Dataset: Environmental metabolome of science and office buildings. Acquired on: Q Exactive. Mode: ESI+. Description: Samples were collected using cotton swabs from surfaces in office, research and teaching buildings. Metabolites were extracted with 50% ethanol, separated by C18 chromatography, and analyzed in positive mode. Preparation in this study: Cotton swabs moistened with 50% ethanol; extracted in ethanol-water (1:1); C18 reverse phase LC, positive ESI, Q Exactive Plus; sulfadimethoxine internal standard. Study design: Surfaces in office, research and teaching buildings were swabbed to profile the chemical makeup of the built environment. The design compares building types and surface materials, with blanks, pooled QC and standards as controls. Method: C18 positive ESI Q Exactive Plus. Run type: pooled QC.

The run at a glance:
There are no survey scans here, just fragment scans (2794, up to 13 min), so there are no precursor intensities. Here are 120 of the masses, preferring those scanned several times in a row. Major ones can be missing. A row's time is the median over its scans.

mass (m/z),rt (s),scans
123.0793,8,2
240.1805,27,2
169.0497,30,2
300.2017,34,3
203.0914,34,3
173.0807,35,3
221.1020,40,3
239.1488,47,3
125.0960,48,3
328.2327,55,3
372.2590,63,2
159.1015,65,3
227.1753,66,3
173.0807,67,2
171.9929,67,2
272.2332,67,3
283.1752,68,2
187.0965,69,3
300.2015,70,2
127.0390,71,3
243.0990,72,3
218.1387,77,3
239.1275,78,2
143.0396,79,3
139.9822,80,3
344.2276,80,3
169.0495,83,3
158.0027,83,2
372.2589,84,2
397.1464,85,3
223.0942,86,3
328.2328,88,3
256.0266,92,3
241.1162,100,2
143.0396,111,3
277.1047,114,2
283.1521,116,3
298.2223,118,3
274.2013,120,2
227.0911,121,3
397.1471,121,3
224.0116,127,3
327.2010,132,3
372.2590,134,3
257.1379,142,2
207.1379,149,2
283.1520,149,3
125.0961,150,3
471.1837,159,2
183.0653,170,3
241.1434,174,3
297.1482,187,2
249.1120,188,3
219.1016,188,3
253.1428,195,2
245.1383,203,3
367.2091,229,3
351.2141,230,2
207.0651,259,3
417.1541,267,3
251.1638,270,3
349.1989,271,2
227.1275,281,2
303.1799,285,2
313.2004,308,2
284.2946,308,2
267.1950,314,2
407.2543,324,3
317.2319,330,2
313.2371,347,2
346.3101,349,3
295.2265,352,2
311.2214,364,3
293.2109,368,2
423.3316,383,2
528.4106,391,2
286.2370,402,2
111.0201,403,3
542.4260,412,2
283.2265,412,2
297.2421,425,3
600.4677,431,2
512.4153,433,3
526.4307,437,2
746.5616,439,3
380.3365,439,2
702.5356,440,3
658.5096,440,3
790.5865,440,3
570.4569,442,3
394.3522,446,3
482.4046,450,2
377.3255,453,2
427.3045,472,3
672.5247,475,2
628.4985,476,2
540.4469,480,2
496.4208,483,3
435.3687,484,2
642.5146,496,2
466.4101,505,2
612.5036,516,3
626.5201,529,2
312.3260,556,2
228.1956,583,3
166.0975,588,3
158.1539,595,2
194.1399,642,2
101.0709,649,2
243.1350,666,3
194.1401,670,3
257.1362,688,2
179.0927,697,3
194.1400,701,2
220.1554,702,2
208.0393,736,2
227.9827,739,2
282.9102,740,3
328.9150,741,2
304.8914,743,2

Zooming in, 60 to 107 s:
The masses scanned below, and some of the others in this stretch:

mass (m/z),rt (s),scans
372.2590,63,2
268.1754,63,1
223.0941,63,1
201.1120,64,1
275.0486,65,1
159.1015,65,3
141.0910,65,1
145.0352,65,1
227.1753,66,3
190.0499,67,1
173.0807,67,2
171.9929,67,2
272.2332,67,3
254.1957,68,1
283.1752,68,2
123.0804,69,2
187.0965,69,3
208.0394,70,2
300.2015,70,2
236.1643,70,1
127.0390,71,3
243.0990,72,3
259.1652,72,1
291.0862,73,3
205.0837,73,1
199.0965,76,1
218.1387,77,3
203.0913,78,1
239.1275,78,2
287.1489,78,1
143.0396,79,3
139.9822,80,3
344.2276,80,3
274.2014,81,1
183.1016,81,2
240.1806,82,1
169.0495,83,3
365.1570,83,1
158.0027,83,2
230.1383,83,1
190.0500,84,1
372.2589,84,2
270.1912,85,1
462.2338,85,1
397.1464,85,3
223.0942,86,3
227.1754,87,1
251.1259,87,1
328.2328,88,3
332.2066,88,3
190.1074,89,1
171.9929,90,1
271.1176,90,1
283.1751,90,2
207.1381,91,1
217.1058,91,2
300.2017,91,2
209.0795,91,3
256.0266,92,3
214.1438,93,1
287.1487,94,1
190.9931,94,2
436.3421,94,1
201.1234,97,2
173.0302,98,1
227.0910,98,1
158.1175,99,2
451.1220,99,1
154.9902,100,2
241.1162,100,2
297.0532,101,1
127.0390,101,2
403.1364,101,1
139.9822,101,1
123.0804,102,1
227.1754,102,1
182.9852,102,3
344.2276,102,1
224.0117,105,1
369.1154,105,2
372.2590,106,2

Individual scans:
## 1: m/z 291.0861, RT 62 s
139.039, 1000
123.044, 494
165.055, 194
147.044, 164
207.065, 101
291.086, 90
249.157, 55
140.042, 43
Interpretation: [M+H]+, C15H14O6, Oc1cc(O)c2c(c1)OC(c1ccc(O)c(O)c1)C(O)C2, epicatechin [level 2] The spectrum does not separate it from 3`,4,4`,5,7-Pentahydroxyflavan (Oc1cc(O)c2c(c1)OC(c1ccc(O)c(O)c1)CC2O). Belongs to Phenylpropanoids and polyketides / Flavonoids.
Peak formulas, by exact mass:
- 123.044 C7H7O2+ (loss of C8H8O4)
- 139.039 C7H7O3+ (loss of C8H8O3)
- 147.044 C9H7O2+ (loss of C6H8O4)
- 165.055 C9H9O3+ (loss of C6H6O3)
- 207.065 C11H11O4+ (loss of C4H4O2)
- 291.086 precursor

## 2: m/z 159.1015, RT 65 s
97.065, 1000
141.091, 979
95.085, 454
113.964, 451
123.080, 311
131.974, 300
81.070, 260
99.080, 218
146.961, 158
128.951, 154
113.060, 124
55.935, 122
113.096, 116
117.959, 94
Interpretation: Ion C8H15O3+, likely [M+H]+ of C8H14O3; structure open. Estimated probability 0.96.
Peak formulas, by exact mass:
- 81.070 C6H9+ (loss of C2H6O3)
- 95.085 C7H11+ (loss of CH2O2 + H2O)
- 97.065 C6H9O+ (loss of C2H6O2)
- 99.080 C6H11O+ (loss of C2H4O2)
- 113.060 C6H9O2+ (loss of C2H6O)
- 113.096 C7H13O+ (loss of CH2O2)
- 123.080 C8H11O+ (loss of 2 H2O)
- 141.091 C8H13O2+ (loss of H2O)

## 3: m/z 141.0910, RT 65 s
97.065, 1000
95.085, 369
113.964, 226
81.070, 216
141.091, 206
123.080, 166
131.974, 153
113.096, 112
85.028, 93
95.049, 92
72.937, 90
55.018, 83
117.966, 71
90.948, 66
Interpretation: Elutes with scan 2, and together they fit one molecule, C8H14O3, as [M+H]+ there and [M+H-H2O]+ here. So this ion is probably C8H13O2+.
Peak formulas, by exact mass:
- 55.018 C3H3O+ (loss of C5H10O)
- 81.070 C6H9+ (loss of C2H4O2)
- 85.028 C4H5O2+ (loss of C4H8)
- 95.049 C6H7O+ (loss of C2H6O)
- 95.085 C7H11+ (loss of CH2O2)
- 97.065 C6H9O+ (loss of C2H4O)
- 113.096 C7H13O+ (loss of CO)
- 123.080 C8H11O+ (loss of H2O)
- 141.091 precursor
Candidates for C8H12O2 [M+H]+, with the chance of each:
- ethenyl hex-2-enoate, C=COC(=O)C=CCCC (23%)
- 6-ethenoxyhex-1-en-3-one, C=COCCCC(=O)C=C (7%)
- CCCC=CC(=O)CC=O (in silico) (5%)
- 5-oxooct-6-enal, CC=CC(=O)CCCC=O (4%)
- ethenyl 4-methylpent-2-enoate, C=COC(=O)C=CC(C)C (4%)
- none of these (57%)

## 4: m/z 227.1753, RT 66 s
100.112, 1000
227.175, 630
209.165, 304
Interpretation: The ion is C12H23N2O2+. Estimated probability 1.00.
Peak formulas, by exact mass:
- 100.112 C6H14N+ (loss of C6H9NO2)
- 209.165 C12H21N2O+ (loss of H2O)
- 227.175 precursor

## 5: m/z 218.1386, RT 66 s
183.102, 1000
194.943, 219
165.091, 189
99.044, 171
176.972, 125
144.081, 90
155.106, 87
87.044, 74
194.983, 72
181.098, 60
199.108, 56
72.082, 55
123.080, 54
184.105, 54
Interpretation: Ion C10H20NO4+, likely [M+NH4]+ of C10H16O4; structure open. Estimated probability 0.98.
Peak formulas, by exact mass:
- 87.044 C4H7O2+ (loss of C6H13NO2)
- 99.044 C5H7O2+ (loss of C5H13NO2)
- 123.080 C8H11O+
- 155.106 C9H15O2+ (loss of CH5NO2)
- 165.091 C10H13O2+ (loss of 2 H2O + NH3)
- 183.102 C10H15O3+ (loss of H2O + NH3)

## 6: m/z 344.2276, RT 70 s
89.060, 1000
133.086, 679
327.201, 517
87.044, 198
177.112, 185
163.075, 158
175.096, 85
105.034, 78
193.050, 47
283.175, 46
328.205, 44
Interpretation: [M+NH4]+ of C14H30O8: heptaethylene glycol, OCCOCCOCCOCCOCCOCCOCCO. Estimated probability 0.94. Likely class: Organooxygen compounds.
Peak formulas, by exact mass:
- 87.044 C4H7O2+
- 89.060 C4H9O2+
- 105.034 C7H5O+
- 133.086 C6H13O3+
- 163.075 C10H11O2+
- 175.096 C8H15O4+
- 177.112 C8H17O4+
- 283.175 C12H27O7+ (loss of C2H7NO)
- 327.201 C14H31O8+ (loss of NH3)
Candidates for C14H30O8 [M+NH4]+, with the chance of each:
- heptaethylene glycol, OCCOCCOCCOCCOCCOCCOCCO (94%)
- none of these (6%)

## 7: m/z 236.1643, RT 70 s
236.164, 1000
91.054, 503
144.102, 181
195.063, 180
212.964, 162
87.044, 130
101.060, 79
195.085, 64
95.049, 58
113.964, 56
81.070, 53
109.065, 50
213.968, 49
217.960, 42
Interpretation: The ion is C14H22NO2+. Estimated probability 0.93.
Peak formulas, by exact mass:
- 81.070 C6H9+ (loss of C8H13NO2)
- 87.044 C4H7O2+ (loss of C10H15N)
- 91.054 C7H7+ (loss of C7H15NO2)
- 95.049 C6H7O+ (loss of C8H15NO)
- 101.060 C5H9O2+ (loss of C9H13N)
- 109.065 C7H9O+ (loss of C7H13NO)
- 144.102 C7H14NO2+ (loss of C7H8)
- 236.164 precursor

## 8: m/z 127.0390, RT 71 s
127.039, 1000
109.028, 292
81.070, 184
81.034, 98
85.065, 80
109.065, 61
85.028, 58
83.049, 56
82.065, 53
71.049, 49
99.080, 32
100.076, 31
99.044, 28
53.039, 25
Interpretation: The ion is C6H7O3+. Estimated probability 1.00.
Peak formulas, by exact mass:
- 53.039 C4H5+ (loss of C2H2O3)
- 71.049 C4H7O+ (loss of C2O2)
- 81.034 C5H5O+ (loss of CH2O2)
- 83.049 C5H7O+ (loss of CO2)
- 85.028 C4H5O2+ (loss of C2H2O)
- 99.044 C5H7O2+ (loss of CO)
- 109.028 C6H5O2+ (loss of H2O)
- 127.039 precursor

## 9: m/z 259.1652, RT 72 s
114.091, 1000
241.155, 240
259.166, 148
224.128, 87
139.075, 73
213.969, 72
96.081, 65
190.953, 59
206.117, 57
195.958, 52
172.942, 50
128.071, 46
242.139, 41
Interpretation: Ion C12H23N2O4+, likely [M+H]+ of C12H22N2O4; structure open. Estimated probability 0.95.
Peak formulas, by exact mass:
- 96.081 C6H10N+ (loss of C6H13NO4)
- 114.091 C6H12NO+ (loss of C6H11NO3)
- 128.071 C6H10NO2+ (loss of C6H13NO2)
- 139.075 C8H11O2+ (loss of C4H12N2O2)
- 206.117 C12H16NO2+ (loss of 2 H2O + NH3)
- 224.128 C12H18NO3+ (loss of H2O + NH3)
- 241.155 C12H21N2O3+ (loss of H2O)
- 242.139 C12H20NO4+ (loss of NH3)
- 259.166 precursor
Candidates for C12H22N2O4 [M+H]+, with the chance of each:
- NC(=O)CCCCCNC(=O)CCCCC(=O)O (in silico) (15%)
- none of these (85%)

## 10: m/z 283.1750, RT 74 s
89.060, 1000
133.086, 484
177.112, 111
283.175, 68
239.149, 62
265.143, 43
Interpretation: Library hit: Hexaethylene glycol; C12H26O7; [M+H]+; OCCOCCOCCOCCOCCOCCO. (Organooxygen compounds).
Peak formulas, by exact mass:
- 89.060 C4H9O2+ (loss of C8H18O5)
- 133.086 C6H13O3+ (loss of C6H14O4)
- 177.112 C8H17O4+ (loss of C4H10O3)
- 239.149 C10H23O6+ (loss of C2H4O)
- 283.175 precursor

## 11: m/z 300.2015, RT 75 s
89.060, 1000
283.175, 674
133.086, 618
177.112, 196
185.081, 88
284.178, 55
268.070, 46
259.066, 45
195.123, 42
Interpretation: Comes out with scan 10, and together they fit one molecule, C12H26O7, as [M+H]+ there and [M+NH4]+ here. [M+NH4]+ of C12H26O7: Hexaethylene glycol, OCCOCCOCCOCCOCCOCCO. Estimated probability 0.93. Likely class: Organooxygen compounds.
Peak formulas, by exact mass:
- 89.060 C4H9O2+
- 133.086 C6H13O3+
- 195.123 C8H19O5+ (loss of C4H11NO2)
- 283.175 C12H27O7+ (loss of NH3)
Candidates for C12H26O7 [M+NH4]+, with the chance of each:
- Hexaethylene glycol, OCCOCCOCCOCCOCCOCCO (93%)
- none of these (7%)

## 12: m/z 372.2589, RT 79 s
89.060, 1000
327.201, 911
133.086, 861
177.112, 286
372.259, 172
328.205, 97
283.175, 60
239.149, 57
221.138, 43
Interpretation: Ion C16H38NO8+, likely [M+NH4]+ of C16H34O8; structure open. Estimated probability 0.95. Likely class: Organooxygen compounds.
Peak formulas, by exact mass:
- 89.060 C4H9O2+
- 133.086 C6H13O3+
- 177.112 C8H17O4+
- 239.149 C10H23O6+ (loss of C6H15NO2)
- 283.175 C12H27O7+ (loss of C4H11NO)
- 327.201 C14H31O8+ (loss of C2H7N)
- 372.259 precursor
Candidates for C16H34O8 [M+NH4]+, with the chance of each:
- CCOCCOCCOCCOCCOCCOCCOCCO (20%)
- none of these (80%)

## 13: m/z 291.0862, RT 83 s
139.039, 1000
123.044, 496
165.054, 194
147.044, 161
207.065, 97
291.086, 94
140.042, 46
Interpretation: Putatively epicatechin (C15H14O6, [M+H]+): Oc1cc(O)c2c(c1)OC(c1ccc(O)c(O)c1)C(O)C2 The isomer 3`,4,4`,5,7-Pentahydroxyflavan (Oc1cc(O)c2c(c1)OC(c1ccc(O)c(O)c1)CC2O) fits about as well. Class: Flavonoids.
Peak formulas, by exact mass:
- 123.044 C7H7O2+ (loss of C8H8O4)
- 139.039 C7H7O3+ (loss of C8H8O3)
- 147.044 C9H7O2+ (loss of C6H8O4)
- 165.054 C9H9O3+ (loss of C6H6O3)
- 207.065 C11H11O4+ (loss of C4H4O2)
- 291.086 precursor

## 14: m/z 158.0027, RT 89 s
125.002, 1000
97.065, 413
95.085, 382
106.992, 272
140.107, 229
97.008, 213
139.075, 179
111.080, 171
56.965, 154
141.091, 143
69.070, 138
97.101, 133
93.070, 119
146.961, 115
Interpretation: Formula: undetermined. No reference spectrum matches.

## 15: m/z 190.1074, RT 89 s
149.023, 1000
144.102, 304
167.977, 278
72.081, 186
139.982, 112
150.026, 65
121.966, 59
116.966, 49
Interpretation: The ion is C8H16NO4+. Some main peaks are unassigned, so the spectrum may be mixed.

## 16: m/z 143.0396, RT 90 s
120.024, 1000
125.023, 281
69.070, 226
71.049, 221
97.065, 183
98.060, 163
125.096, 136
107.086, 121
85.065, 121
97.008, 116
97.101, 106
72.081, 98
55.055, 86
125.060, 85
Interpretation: Low-mass fragments fit 98.060 C5H8NO+, 97.065 C6H9O+, 71.049 C4H7O+, 69.070 C5H9+. Formula: undetermined. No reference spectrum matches.

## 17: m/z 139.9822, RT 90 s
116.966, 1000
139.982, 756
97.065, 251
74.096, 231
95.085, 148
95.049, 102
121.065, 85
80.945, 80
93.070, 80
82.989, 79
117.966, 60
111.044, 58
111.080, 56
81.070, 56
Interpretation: Formula: undetermined. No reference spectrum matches.

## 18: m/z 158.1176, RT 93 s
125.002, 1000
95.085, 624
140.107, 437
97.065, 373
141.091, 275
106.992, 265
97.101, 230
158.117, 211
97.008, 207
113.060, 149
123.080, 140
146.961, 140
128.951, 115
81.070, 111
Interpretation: The ion is C8H16NO2+. Estimated probability 0.99.
Peak formulas, by exact mass:
- 81.070 C6H9+ (loss of C2H7NO2)
- 95.085 C7H11+ (loss of CH5NO2)
- 97.065 C6H9O+ (loss of C2H7NO)
- 97.101 C7H13+ (loss of CH3NO2)
- 113.060 C6H9O2+ (loss of C2H7N)
- 123.080 C8H11O+ (loss of H2O + NH3)
- 140.107 C8H14NO+ (loss of H2O)
- 141.091 C8H13O2+ (loss of NH3)
- 158.117 precursor

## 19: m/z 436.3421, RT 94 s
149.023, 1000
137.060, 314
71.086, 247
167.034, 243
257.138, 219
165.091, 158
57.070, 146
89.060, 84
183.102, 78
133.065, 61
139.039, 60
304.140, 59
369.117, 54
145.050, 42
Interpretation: Ion C26H46NO4+, likely [M+NH4]+ of C26H42O4; structure open. Estimated probability 0.84. Likely class: Benzene and substituted derivatives.
Peak formulas, by exact mass:
- 57.070 C4H9+
- 71.086 C5H11+
- 133.065 C9H9O+
- 137.060 C8H9O2+
- 139.039 C7H7O3+
- 145.050 C6H9O4+
- 149.023 C8H5O3+
- 165.091 C10H13O2+
- 167.034 C8H7O4+
- 183.102 C10H15O3+
Candidates for C26H42O4 [M+NH4]+, with the chance of each:
- Dinonyl phthalate, CCCCCCCCCOC(=O)c1ccccc1C(=O)OCCCCCCCCC (11%)
- Octyl decyl phthalate, CCCCCCCCCCOC(=O)c1ccccc1C(=O)OCCCCCCCC (5%)
- 1-O-heptyl 2-O-undecyl benzene-1,2-dicarboxylate, CCCCCCCCCCCOC(=O)c1ccccc1C(=O)OCCCCCCC (4%)
- bis(2-ethylheptyl) benzene-1,2-dicarboxylate, CCCCCC(CC)COC(=O)c1ccccc1C(=O)OCC(CC)CCCCC (3%)
- none of these (77%)

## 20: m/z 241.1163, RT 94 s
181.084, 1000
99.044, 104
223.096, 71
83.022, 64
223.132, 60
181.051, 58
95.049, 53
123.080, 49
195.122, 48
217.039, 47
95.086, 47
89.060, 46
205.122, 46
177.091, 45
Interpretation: Low-mass fragments fit 99.044 C5H7O2+, 95.049 C6H7O+. Formula: undetermined. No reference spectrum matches.

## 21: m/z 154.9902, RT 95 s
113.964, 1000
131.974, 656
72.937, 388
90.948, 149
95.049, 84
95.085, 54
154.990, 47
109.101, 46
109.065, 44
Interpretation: Likely inorganic or metal-containing ion. Estimated probability 0.80.

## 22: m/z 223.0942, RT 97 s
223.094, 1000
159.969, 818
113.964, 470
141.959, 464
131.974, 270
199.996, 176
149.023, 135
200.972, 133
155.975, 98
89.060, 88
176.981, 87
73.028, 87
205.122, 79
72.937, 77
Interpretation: Best ion formula, uncertain: C10H16NaO4+. Another ion of the same compound would help confirm this. Some main peaks are unassigned, so the spectrum may be mixed.

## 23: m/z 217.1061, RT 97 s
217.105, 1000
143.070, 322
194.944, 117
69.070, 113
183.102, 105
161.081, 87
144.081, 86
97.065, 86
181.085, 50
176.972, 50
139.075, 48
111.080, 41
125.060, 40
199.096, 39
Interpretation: Neutral losses: H2O to 199.096, 2 H2O to 181.085. Low-mass fragments fit 161.081 C7H13O4+, 143.070 C7H11O3+, 125.060 C7H9O2+, 111.080 C7H11O+, 97.065 C6H9O+, 69.070 C5H9+. Formula: undetermined. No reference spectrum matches.

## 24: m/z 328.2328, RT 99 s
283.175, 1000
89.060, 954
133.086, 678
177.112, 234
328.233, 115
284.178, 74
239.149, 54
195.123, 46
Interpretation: Tentatively CCOCCOCCOCCOCCOCCOCCO (C14H30O7, [M+NH4]+). Estimated probability 0.63. Likely class: Organooxygen compounds.
Peak formulas, by exact mass:
- 89.060 C4H9O2+
- 133.086 C6H13O3+
- 177.112 C8H17O4+
- 195.123 C8H19O5+ (loss of C6H15NO2)
- 239.149 C10H23O6+ (loss of C4H11NO)
- 283.175 C12H27O7+ (loss of C2H7N)
- 328.233 precursor
Candidates for C14H30O7 [M+NH4]+, with the chance of each:
- CCOCCOCCOCCOCCOCCOCCO (63%)
- none of these (37%)

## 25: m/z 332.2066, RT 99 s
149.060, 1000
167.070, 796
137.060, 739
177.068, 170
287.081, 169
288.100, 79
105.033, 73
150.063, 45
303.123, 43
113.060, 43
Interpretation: Ion C16H30NO6+, likely [M+NH4]+ of C16H26O6; structure open. This scan alone may not settle the call. Estimated probability 0.72.
Peak formulas, by exact mass:
- 105.033 C7H5O+
- 113.060 C6H9O2+
- 137.060 C8H9O2+
- 149.060 C9H9O2+
- 167.070 C9H11O3+

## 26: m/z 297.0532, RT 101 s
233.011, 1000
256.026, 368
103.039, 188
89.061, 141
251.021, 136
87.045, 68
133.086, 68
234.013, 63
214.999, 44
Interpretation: Low-mass fragments fit 103.039 C4H7O3+. Formula: undetermined. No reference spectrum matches.

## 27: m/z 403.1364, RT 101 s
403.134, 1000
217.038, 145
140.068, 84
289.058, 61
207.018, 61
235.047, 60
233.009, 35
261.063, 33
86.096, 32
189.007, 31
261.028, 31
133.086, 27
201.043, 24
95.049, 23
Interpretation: Low-mass fragments fit 133.086 C6H13O3+, 95.049 C6H7O+, 86.096 C5H12N+. Often a marker: 133.086 (polyethylene glycol unit), 86.096 (leucine or isoleucine immonium); isomers are possible. Formula: undetermined. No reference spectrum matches.

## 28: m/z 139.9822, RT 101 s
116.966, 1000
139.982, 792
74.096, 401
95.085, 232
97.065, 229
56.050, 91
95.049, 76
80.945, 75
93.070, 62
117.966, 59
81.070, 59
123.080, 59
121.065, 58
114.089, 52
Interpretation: Formula: undetermined. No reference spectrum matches.

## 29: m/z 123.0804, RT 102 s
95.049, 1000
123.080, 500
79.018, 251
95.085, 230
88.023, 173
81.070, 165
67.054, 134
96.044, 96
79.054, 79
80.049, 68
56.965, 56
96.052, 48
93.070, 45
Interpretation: Ion C8H11O+, likely [M+H]+ of C8H10O; structure open. Estimated probability 0.85.
Peak formulas, by exact mass:
- 67.054 C5H7+ (loss of C3H4O)
- 79.018 C5H3O+ (loss of C3H8)
- 79.054 C6H7+ (loss of C2H4O)
- 81.070 C6H9+ (loss of C2H2O)
- 93.070 C7H9+ (loss of CH2O)
- 95.049 C6H7O+ (loss of C2H4)
- 95.085 C7H11+ (loss of CO)
- 123.080 precursor

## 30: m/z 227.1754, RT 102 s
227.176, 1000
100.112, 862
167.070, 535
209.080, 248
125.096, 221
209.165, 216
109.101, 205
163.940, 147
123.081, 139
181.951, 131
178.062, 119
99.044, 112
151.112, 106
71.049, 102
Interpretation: The ion is C12H23N2O2+. This scan alone may not settle the call. Estimated probability 0.93.
Peak formulas, by exact mass:
- 71.049 C4H7O+ (loss of C8H16N2O)
- 99.044 C5H7O2+ (loss of C7H16N2)
- 100.112 C6H14N+ (loss of C6H9NO2)
- 109.101 C8H13+ (loss of C4H10N2O2)
- 123.081 C8H11O+ (loss of C4H12N2O)
- 125.096 C8H13O+ (loss of C4H10N2O)
- 151.112 C10H15O+ (loss of C2H8N2O)
- 209.165 C12H21N2O+ (loss of H2O)
- 227.176 precursor

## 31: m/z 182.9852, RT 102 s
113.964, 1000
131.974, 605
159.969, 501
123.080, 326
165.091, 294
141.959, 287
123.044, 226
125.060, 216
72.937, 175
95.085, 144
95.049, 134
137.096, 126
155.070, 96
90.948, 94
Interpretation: Likely iron adduct ion: FeC5H7N2O2+. This scan alone may not settle the call. Estimated probability 0.92.

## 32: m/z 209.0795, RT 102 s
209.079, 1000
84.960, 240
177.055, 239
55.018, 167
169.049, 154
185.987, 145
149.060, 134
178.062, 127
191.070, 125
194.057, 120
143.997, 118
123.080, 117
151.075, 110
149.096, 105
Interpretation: Neutral losses: H2O to 191.070. Low-mass fragments fit 169.049 C8H9O4+, 149.096 C10H13O+, 123.080 C8H11O+, 55.018 C3H3O+. Formula: undetermined. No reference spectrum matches.

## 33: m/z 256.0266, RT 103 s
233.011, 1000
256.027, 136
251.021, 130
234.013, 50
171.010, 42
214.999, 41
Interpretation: Likely iron adduct ion: FeC9H14NO4+. Estimated probability 0.76.

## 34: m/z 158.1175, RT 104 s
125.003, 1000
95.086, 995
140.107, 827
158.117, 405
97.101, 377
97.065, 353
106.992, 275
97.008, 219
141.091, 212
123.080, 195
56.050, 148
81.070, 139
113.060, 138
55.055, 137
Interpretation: The ion is C8H16NO2+. Estimated probability 0.99.
Peak formulas, by exact mass:
- 55.055 C4H7+ (loss of C4H9NO2)
- 56.050 C3H6N+ (loss of C5H10O2)
- 81.070 C6H9+ (loss of C2H7NO2)
- 95.086 C7H11+ (loss of CH5NO2)
- 97.065 C6H9O+ (loss of C2H7NO)
- 97.101 C7H13+ (loss of CH3NO2)
- 113.060 C6H9O2+ (loss of C2H7N)
- 123.080 C8H11O+ (loss of H2O + NH3)
- 140.107 C8H14NO+ (loss of H2O)
- 141.091 C8H13O2+ (loss of NH3)
- 158.117 precursor

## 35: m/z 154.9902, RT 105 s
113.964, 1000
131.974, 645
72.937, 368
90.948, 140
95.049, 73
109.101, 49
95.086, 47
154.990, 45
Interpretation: Likely inorganic or metal-containing ion. Estimated probability 0.80.

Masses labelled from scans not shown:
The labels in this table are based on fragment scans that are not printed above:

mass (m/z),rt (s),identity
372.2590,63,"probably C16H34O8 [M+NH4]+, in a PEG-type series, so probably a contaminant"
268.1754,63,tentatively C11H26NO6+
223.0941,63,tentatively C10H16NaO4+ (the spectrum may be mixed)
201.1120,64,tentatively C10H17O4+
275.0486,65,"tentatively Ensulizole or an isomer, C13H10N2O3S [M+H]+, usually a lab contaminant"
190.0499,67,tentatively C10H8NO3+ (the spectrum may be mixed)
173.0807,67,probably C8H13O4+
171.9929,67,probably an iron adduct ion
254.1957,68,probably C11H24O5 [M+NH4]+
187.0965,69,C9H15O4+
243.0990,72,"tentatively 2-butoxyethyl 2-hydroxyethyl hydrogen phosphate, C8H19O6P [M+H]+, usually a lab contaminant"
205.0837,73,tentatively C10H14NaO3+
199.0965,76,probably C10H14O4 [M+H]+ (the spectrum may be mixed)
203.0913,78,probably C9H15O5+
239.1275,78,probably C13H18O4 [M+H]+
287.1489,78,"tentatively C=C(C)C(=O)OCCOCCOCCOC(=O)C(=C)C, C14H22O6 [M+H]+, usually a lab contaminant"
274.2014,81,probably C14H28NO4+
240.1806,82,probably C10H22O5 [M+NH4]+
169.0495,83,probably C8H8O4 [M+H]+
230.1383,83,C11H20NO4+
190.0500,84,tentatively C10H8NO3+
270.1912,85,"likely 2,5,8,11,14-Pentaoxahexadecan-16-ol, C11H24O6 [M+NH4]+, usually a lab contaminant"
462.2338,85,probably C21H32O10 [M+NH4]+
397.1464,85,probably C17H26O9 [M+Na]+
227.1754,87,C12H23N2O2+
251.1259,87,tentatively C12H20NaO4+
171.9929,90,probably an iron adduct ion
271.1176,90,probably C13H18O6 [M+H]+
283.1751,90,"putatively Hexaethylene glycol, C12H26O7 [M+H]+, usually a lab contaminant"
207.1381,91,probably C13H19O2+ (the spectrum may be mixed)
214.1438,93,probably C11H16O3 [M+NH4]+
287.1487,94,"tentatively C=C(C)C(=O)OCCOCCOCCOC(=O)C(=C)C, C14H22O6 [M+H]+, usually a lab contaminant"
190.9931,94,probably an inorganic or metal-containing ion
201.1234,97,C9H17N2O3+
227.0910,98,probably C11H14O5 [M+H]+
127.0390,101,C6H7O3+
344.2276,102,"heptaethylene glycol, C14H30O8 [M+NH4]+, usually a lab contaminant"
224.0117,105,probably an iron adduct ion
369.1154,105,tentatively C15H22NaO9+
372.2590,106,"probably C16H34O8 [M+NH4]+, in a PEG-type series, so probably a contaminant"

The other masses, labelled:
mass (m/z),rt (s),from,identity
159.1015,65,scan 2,probably C8H14O3 [M+H]+
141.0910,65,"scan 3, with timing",probably [M+H-H2O]+ of the molecule that gives 159.1015 (C8H14O3)
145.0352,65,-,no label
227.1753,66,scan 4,C12H23N2O2+
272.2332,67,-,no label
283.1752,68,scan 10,"putatively Hexaethylene glycol, C12H26O7 [M+H]+, usually a lab contaminant"
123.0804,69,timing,probably [M+H-2H2O]+ of the molecule that gives 159.1015 (C8H14O3)
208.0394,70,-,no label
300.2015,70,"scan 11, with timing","probably [M+NH4]+ of the molecule that gives 283.1752 (putatively Hexaethylene glycol), usually a lab contaminant"
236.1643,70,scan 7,C14H22NO2+
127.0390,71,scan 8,C6H7O3+
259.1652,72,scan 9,probably C12H22N2O4 [M+H]+
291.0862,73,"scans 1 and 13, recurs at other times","putatively epicatechin or an isomer, C15H14O6 [M+H]+ (perhaps background, or a peak's tail)"
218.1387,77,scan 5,probably C10H16O4 [M+NH4]+
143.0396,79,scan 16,no label
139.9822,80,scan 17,no label
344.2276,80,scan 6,"heptaethylene glycol, C14H30O8 [M+NH4]+, usually a lab contaminant"
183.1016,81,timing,probably [M+H-H2O]+ of the molecule that gives 218.1387 (C10H16O4)
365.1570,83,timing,"probably [M+K]+ of the molecule that gives 344.2276 (heptaethylene glycol), usually a lab contaminant"
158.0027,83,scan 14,no label
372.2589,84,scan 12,"probably C16H34O8 [M+NH4]+, in a PEG-type series, so probably a contaminant"
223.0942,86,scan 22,tentatively C10H16NaO4+ (the spectrum may be mixed)
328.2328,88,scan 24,"tentatively CCOCCOCCOCCOCCOCCOCCO, C14H30O7 [M+NH4]+, usually a lab contaminant"
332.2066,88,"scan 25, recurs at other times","probably C16H26O6 [M+NH4]+ (perhaps background, or a peak's tail)"
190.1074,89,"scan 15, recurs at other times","probably C8H16NO4+ (the spectrum may be mixed) (perhaps background, or a peak's tail)"
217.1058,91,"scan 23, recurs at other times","no label (perhaps background, or a peak's tail)"
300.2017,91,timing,"probably [M+NH4]+ of the molecule that gives 283.1751 (putatively Hexaethylene glycol), usually a lab contaminant"
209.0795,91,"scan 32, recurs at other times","no label (perhaps background, or a peak's tail)"
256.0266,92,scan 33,probably an iron adduct ion
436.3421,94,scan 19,probably C26H42O4 [M+NH4]+
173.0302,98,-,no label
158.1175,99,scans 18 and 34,C8H16NO2+
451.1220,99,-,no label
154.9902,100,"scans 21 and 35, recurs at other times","probably an inorganic or metal-containing ion (perhaps background, or a peak's tail)"
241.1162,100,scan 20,no label
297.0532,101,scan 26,no label
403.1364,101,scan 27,no label
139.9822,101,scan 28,no label
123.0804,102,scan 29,probably C8H10O [M+H]+
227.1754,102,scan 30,probably C12H23N2O2+
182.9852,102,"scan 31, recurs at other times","probably an iron adduct ion (perhaps background, or a peak's tail)"

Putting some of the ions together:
- At 65 s, 3 masses probably come from one molecule, C8H14O3: 159.1015 [M+H]+, 141.0910 [M+H-H2O]+ and 123.0804 [M+H-2H2O]+.
- At 68 s, 2 masses probably come from one molecule, putatively Hexaethylene glycol (C12H26O7), usually a lab contaminant: 283.1752 [M+H]+ and 300.2015 [M+NH4]+.
- At 77 s, 2 masses probably come from one molecule, C10H16O4: 218.1387 [M+NH4]+ and 183.1016 [M+H-H2O]+.
- At 80 s, 2 masses probably come from one molecule, heptaethylene glycol (C14H30O8), usually a lab contaminant: 344.2276 [M+NH4]+ and 365.1570 [M+K]+.
- At 90 s, 2 masses probably come from one molecule, putatively Hexaethylene glycol (C12H26O7), usually a lab contaminant: 283.1751 [M+H]+ and 300.2017 [M+NH4]+.